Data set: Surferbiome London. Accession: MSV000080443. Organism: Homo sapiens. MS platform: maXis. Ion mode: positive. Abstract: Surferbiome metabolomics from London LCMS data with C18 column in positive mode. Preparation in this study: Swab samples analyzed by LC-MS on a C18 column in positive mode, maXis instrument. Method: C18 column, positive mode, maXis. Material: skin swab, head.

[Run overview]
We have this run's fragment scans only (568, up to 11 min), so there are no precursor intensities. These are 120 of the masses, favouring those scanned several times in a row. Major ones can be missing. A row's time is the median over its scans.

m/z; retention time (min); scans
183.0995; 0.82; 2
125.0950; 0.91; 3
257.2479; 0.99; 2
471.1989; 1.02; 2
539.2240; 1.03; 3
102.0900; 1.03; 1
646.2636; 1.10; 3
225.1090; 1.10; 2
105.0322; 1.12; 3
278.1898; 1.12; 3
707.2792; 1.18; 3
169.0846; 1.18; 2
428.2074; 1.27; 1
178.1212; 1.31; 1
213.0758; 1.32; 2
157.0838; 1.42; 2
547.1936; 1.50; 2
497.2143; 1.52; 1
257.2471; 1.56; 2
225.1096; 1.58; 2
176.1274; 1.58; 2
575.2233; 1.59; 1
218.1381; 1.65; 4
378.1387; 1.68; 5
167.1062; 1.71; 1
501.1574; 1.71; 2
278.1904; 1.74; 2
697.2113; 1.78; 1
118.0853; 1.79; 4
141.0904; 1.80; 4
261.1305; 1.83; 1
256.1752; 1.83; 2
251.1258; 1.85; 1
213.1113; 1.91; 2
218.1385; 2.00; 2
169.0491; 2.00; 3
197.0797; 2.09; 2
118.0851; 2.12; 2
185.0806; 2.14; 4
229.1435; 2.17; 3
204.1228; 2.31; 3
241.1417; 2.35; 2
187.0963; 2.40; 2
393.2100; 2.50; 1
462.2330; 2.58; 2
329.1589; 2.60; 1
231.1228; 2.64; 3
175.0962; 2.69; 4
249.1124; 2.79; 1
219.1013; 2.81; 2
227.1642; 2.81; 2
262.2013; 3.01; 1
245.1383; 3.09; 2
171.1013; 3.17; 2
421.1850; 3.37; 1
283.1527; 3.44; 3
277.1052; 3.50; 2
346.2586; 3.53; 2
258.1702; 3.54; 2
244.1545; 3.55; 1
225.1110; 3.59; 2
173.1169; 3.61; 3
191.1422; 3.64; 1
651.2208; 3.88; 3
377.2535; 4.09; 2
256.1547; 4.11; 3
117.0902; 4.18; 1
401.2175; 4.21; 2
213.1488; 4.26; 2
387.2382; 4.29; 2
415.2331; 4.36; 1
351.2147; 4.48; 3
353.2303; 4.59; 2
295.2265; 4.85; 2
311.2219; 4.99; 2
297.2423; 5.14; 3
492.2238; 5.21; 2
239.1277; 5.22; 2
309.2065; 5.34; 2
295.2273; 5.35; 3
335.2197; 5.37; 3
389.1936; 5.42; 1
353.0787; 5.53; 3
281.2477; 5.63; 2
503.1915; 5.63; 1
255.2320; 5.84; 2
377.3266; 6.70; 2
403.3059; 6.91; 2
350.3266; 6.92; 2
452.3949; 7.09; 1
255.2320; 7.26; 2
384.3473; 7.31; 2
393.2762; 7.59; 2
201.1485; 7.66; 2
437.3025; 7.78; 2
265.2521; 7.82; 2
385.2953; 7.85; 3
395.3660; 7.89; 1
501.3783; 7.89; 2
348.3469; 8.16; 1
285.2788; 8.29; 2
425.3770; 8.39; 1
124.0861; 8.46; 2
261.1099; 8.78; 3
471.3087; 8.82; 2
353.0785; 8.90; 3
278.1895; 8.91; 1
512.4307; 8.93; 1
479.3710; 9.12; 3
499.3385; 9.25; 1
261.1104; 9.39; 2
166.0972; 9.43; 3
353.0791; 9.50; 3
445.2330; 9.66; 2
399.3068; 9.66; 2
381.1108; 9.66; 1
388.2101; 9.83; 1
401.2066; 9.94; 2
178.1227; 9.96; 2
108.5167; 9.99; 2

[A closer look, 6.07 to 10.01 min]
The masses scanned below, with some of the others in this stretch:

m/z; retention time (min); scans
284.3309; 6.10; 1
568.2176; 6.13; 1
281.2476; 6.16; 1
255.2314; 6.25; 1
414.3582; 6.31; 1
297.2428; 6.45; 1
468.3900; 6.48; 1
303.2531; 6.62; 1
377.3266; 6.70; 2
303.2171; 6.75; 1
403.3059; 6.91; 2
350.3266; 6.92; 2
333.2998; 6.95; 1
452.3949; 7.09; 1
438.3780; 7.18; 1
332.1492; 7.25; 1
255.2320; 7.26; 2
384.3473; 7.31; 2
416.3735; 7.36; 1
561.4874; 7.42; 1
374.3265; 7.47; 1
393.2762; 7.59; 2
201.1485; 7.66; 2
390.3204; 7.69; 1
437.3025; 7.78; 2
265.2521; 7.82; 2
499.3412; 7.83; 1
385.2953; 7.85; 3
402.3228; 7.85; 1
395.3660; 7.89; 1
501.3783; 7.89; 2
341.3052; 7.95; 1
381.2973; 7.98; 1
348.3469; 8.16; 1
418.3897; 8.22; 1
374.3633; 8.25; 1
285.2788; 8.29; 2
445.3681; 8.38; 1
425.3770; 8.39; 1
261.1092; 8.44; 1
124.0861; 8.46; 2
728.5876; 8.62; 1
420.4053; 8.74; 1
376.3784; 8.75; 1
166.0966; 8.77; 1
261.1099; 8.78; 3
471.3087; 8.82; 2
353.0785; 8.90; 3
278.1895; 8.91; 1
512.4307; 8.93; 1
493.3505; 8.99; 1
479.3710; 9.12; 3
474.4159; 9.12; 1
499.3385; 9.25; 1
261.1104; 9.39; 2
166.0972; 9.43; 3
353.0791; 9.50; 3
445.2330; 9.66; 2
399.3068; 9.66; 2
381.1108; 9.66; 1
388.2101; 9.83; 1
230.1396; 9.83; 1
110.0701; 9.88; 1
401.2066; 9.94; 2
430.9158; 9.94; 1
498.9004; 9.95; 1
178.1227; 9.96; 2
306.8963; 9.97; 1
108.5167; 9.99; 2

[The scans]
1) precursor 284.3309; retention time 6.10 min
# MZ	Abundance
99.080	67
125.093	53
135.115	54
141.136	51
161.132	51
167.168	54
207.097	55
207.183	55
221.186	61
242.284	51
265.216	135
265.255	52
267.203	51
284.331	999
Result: Precursor loses C3H6 to 242.284. No formula scored well. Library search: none.

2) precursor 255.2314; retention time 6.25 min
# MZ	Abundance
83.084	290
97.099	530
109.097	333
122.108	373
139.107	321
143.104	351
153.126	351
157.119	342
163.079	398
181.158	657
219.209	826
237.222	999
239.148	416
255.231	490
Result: Composition C16H31O2+; not identified further. Much of the strong signal is not assigned to this ion.

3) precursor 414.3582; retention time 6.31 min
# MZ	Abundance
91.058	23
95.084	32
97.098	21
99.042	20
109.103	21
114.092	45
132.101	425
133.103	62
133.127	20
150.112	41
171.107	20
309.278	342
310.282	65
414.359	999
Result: Composition C24H48NO4+; not identified further. (p = 1.00). Class: Fatty Acyls.
Peak assignments: 414.359 = precursor | 309.278 = C20H37O2+ loss of C4H11NO2 | 150.112 = C6H16NO3+ | 132.101 = C6H14NO2+ | 114.092 = C6H12NO+ | 95.084 = C7H11+

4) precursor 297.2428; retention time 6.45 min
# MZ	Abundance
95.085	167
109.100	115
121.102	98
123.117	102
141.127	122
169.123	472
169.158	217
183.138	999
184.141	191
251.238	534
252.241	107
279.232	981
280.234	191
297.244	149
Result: C18H33O3+; most likely C18H32O3 as [M+H]+. No structure assigned. (p = 0.87).
Peak assignments: 297.244 = precursor | 279.232 = C18H31O2+ loss of H2O | 183.138 = C11H19O2+ loss of C7H14O | 169.158 = C11H21O+ loss of C7H12O2 | 169.123 = C10H17O2+ loss of C8H16O | 141.127 = C9H17O+ loss of C9H16O2 | 123.117 = C9H15+ loss of C9H18O3 | 121.102 = C9H13+ loss of C9H20O3 | 95.085 = C7H11+

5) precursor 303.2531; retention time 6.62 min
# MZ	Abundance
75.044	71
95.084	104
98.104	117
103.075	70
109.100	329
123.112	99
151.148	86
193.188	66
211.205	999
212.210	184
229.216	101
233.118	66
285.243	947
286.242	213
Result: A weak lead: MG 14:0, C17H34O4, [M+H]+. (p = 0.52).
Peak assignments: 285.243 = C17H33O3+ loss of H2O | 229.216 = C14H29O2+ loss of C3H6O2 | 211.205 = C14H27O+ loss of C3H8O3 | 151.148 = C11H19+ | 109.100 = C8H13+ | 103.075 = C5H11O2+ | 95.084 = C7H11+ | 75.044 = C3H7O2+

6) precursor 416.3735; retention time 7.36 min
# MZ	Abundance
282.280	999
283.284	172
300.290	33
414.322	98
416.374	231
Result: A weak lead: Cer 24:0;O3, C24H49NO4, [M+H]+. (p = 0.57).
Peak assignments: 416.374 = precursor | 282.280 = C18H36NO+ loss of C6H14O3

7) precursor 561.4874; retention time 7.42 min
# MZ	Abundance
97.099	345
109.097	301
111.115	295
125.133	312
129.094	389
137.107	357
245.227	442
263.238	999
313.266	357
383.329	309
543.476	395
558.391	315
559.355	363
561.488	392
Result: Best ion formula, uncertain: C36H65O4+.

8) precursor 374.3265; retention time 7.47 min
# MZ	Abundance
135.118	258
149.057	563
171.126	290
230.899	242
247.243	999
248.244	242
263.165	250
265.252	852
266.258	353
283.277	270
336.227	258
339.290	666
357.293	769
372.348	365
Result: Best ion formula, uncertain: C21H44NO4+. Much of the strong signal is not assigned to this ion.

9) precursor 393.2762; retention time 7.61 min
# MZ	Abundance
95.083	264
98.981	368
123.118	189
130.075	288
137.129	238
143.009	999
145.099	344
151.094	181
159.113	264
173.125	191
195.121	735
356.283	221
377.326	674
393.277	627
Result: No formula scored well. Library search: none.

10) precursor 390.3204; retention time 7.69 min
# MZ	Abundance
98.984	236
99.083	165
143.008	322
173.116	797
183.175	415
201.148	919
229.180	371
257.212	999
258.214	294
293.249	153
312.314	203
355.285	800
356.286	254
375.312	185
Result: Best ion formula, uncertain: C21H44NO5+.

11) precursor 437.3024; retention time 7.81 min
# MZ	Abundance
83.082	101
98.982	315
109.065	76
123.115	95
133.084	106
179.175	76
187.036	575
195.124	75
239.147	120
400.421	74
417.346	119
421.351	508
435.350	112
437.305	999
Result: No formula scored well. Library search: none.

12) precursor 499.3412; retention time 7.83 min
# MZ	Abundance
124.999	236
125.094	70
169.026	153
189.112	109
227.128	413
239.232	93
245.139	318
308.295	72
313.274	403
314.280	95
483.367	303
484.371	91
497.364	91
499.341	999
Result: No formula scored well. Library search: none.

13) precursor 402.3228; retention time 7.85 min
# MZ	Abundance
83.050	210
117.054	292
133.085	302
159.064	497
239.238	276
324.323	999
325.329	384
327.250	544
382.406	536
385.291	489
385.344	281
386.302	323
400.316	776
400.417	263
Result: Best ion formula, uncertain: C22H44NO5+. This ion alone may not settle the call. Much of the strong signal is not assigned to this ion.

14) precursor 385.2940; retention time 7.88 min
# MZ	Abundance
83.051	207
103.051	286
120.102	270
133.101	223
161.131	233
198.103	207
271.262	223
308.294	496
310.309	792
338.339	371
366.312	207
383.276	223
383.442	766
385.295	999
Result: Best ion formula, uncertain: C22H41O5+. A better scan would help confirm this. Much of the strong signal is not assigned to this ion.

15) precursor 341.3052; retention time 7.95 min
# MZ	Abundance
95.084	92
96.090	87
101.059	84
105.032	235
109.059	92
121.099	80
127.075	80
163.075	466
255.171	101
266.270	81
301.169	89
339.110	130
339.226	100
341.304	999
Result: Best ion formula, uncertain: C21H41O3+.

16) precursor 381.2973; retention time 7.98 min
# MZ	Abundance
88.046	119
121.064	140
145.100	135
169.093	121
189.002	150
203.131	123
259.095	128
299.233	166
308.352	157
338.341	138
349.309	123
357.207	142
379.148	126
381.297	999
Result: Composition C21H42NaO4+; not identified further. This ion alone may not settle the call.

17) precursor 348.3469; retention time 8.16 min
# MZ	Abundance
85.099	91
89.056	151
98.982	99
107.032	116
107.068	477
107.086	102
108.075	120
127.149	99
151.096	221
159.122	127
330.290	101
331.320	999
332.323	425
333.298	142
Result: Best ion formula, uncertain: C20H46NO3+. Much of the strong signal is not assigned to this ion.

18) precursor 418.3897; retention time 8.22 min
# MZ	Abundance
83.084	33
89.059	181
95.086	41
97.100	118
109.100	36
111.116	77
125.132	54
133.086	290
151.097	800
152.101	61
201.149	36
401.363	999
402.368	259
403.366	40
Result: [M+NH4]+ of C24H48O4; a weak lead is 2-[2-[2-[(Z)-octadec-9-enoxy]ethoxy]ethoxy]ethanol, CCCCCCCCC=CCCCCCCCCOCCOCCOCCO or something close to it. (p = 0.63). Class: Organooxygen compounds.
Peak assignments: 401.363 = C24H49O4+ loss of NH3 | 151.097 = C6H15O4+ | 125.132 = C9H17+ | 111.116 = C8H15+ | 97.100 = C7H13+ | 95.086 = C7H11+

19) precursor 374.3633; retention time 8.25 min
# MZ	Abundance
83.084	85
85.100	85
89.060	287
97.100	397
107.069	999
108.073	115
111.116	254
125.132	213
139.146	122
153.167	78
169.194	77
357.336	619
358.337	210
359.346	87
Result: C22H48NO3+; most likely C22H44O3 as [M+NH4]+. No structure assigned. (p = 0.88).
Possible structures for C22H44O3 [M+NH4]+ (probability): 2-[2-[(Z)-octadec-9-enoxy]ethoxy]ethanol, CCCCCCCCC=CCCCCCCCCOCCOCCO, p=0.48 | none of these, p=0.52
Peak assignments: 357.336 = C22H45O3+ loss of NH3 | 169.194 = C12H25+ | 125.132 = C9H17+ | 111.116 = C8H15+ | 107.069 = C4H11O3+ | 97.100 = C7H13+ | 85.100 = C6H13+ | 83.084 = C6H11+

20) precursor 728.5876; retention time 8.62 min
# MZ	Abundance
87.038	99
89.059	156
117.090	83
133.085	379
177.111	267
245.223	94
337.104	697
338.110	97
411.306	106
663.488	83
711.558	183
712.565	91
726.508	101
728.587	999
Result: C38H82NO11+; most likely C38H78O11 as [M+NH4]+. No structure assigned.

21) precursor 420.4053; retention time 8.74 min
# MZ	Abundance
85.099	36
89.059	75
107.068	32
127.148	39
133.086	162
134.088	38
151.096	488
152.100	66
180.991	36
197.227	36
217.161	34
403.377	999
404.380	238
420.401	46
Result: Best ion formula, uncertain: C24H54NO4+. A better scan would help confirm this. (p = 0.72).
Possible structures for C24H50O4 [M+NH4]+ (probability): 2-[2-(2-octadecoxyethoxy)ethoxy]ethanol, CCCCCCCCCCCCCCCCCCOCCOCCOCCO, p=0.24 | none of these, p=0.76
Peak assignments: 420.401 = precursor | 403.377 = C24H51O4+ loss of NH3 | 151.096 = C6H15O4+

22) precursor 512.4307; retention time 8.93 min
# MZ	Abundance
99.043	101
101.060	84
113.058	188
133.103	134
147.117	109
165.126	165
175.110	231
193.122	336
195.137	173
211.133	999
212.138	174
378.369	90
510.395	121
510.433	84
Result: Best ion formula, uncertain: C30H58NO5+. (p = 0.55).
Peak assignments: 378.369 = C25H48NO+ loss of C5H10O4 | 211.133 = C12H19O3+ | 195.137 = C12H19O2+ | 193.122 = C12H17O2+ | 165.126 = C11H17O+ | 147.117 = C11H15+ | 113.058 = C6H9O2+ | 101.060 = C5H9O2+ | 99.043 = C5H7O2+

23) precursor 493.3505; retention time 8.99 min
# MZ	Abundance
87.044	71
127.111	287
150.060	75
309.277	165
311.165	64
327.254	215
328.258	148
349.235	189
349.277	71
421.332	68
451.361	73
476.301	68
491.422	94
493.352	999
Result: Small ions: 87.044 C4H7O2+. No formula scored well. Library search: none.

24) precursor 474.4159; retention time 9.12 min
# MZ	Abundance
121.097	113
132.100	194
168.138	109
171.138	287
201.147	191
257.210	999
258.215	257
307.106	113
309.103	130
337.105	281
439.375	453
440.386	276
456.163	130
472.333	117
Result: Composition C27H56NO5+; not identified further. (p = 0.92). Class: Glycerolipids.
Peak assignments: 439.375 = C27H51O4+ loss of H2O + NH3 | 257.210 = C15H29O3+ | 201.147 = C11H21O3+ | 171.138 = C10H19O2+ | 168.138 = C10H18NO+

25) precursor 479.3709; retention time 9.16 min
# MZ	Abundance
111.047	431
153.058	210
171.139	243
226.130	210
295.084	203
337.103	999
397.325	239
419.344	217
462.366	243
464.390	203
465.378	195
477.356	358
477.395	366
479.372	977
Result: Best ion formula, uncertain: C27H52NaO5+. This ion alone may not settle the call. Much of the strong signal is not assigned to this ion.

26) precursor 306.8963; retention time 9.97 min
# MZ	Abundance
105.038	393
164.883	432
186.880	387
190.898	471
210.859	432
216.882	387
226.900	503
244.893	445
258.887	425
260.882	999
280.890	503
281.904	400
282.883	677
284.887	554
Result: Reads as inorganic or metal-containing ion. (p = 0.65)

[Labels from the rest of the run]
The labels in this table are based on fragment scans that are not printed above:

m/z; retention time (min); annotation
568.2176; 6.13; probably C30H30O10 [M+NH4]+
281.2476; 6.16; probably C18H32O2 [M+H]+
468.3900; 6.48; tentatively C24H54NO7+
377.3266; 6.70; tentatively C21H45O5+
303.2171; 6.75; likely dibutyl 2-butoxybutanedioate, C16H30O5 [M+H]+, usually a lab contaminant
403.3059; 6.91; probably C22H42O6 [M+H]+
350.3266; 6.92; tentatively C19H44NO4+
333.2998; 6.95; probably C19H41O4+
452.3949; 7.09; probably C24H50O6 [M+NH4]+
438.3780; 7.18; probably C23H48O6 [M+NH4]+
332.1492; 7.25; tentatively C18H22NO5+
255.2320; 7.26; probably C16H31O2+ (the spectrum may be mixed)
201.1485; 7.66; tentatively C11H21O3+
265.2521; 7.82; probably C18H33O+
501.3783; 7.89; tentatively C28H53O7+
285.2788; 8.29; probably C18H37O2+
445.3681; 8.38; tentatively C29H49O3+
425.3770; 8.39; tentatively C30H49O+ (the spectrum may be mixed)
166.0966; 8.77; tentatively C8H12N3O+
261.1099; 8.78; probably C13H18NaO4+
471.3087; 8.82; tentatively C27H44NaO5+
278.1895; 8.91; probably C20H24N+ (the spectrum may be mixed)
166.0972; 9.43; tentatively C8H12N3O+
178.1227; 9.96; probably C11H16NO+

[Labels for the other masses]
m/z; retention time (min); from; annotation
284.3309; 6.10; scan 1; no label
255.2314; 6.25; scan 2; probably C16H31O2+ (the spectrum may be mixed)
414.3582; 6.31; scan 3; C24H48NO4+
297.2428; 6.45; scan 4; probably C18H32O3 [M+H]+
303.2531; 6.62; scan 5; tentatively MG 14:0, C17H34O4 [M+H]+
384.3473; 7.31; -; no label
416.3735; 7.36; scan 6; tentatively Cer 24:0;O3, C24H49NO4 [M+H]+
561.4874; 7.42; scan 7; tentatively C36H65O4+
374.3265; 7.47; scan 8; tentatively C21H44NO4+ (the spectrum may be mixed)
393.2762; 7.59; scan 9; no label
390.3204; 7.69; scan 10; tentatively C21H44NO5+
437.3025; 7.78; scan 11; no label
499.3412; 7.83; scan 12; no label
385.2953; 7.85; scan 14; tentatively C22H41O5+ (the spectrum may be mixed)
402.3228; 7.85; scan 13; tentatively C22H44NO5+ (the spectrum may be mixed)
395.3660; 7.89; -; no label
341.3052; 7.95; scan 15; tentatively C21H41O3+
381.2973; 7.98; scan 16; probably C21H42NaO4+
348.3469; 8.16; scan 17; tentatively C20H46NO3+ (the spectrum may be mixed)
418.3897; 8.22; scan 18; tentatively 2-[2-[2-[(Z)-octadec-9-enoxy]ethoxy]ethoxy]ethanol or an isomer, C24H48O4 [M+NH4]+, usually a lab contaminant
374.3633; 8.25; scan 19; probably C22H44O3 [M+NH4]+
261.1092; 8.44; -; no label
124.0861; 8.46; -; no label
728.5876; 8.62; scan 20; probably C38H78O11 [M+NH4]+
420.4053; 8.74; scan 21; tentatively C24H54NO4+
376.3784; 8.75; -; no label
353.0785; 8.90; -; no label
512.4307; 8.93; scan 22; tentatively C30H58NO5+
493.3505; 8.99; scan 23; no label
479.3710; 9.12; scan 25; tentatively C27H52NaO5+ (the spectrum may be mixed)
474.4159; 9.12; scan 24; C27H56NO5+
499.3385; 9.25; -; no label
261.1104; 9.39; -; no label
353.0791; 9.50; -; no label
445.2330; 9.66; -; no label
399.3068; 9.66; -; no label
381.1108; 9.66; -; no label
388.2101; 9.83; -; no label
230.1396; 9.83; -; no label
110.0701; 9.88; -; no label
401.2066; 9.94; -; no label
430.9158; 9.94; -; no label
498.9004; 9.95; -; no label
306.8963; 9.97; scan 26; probably an inorganic or metal-containing ion
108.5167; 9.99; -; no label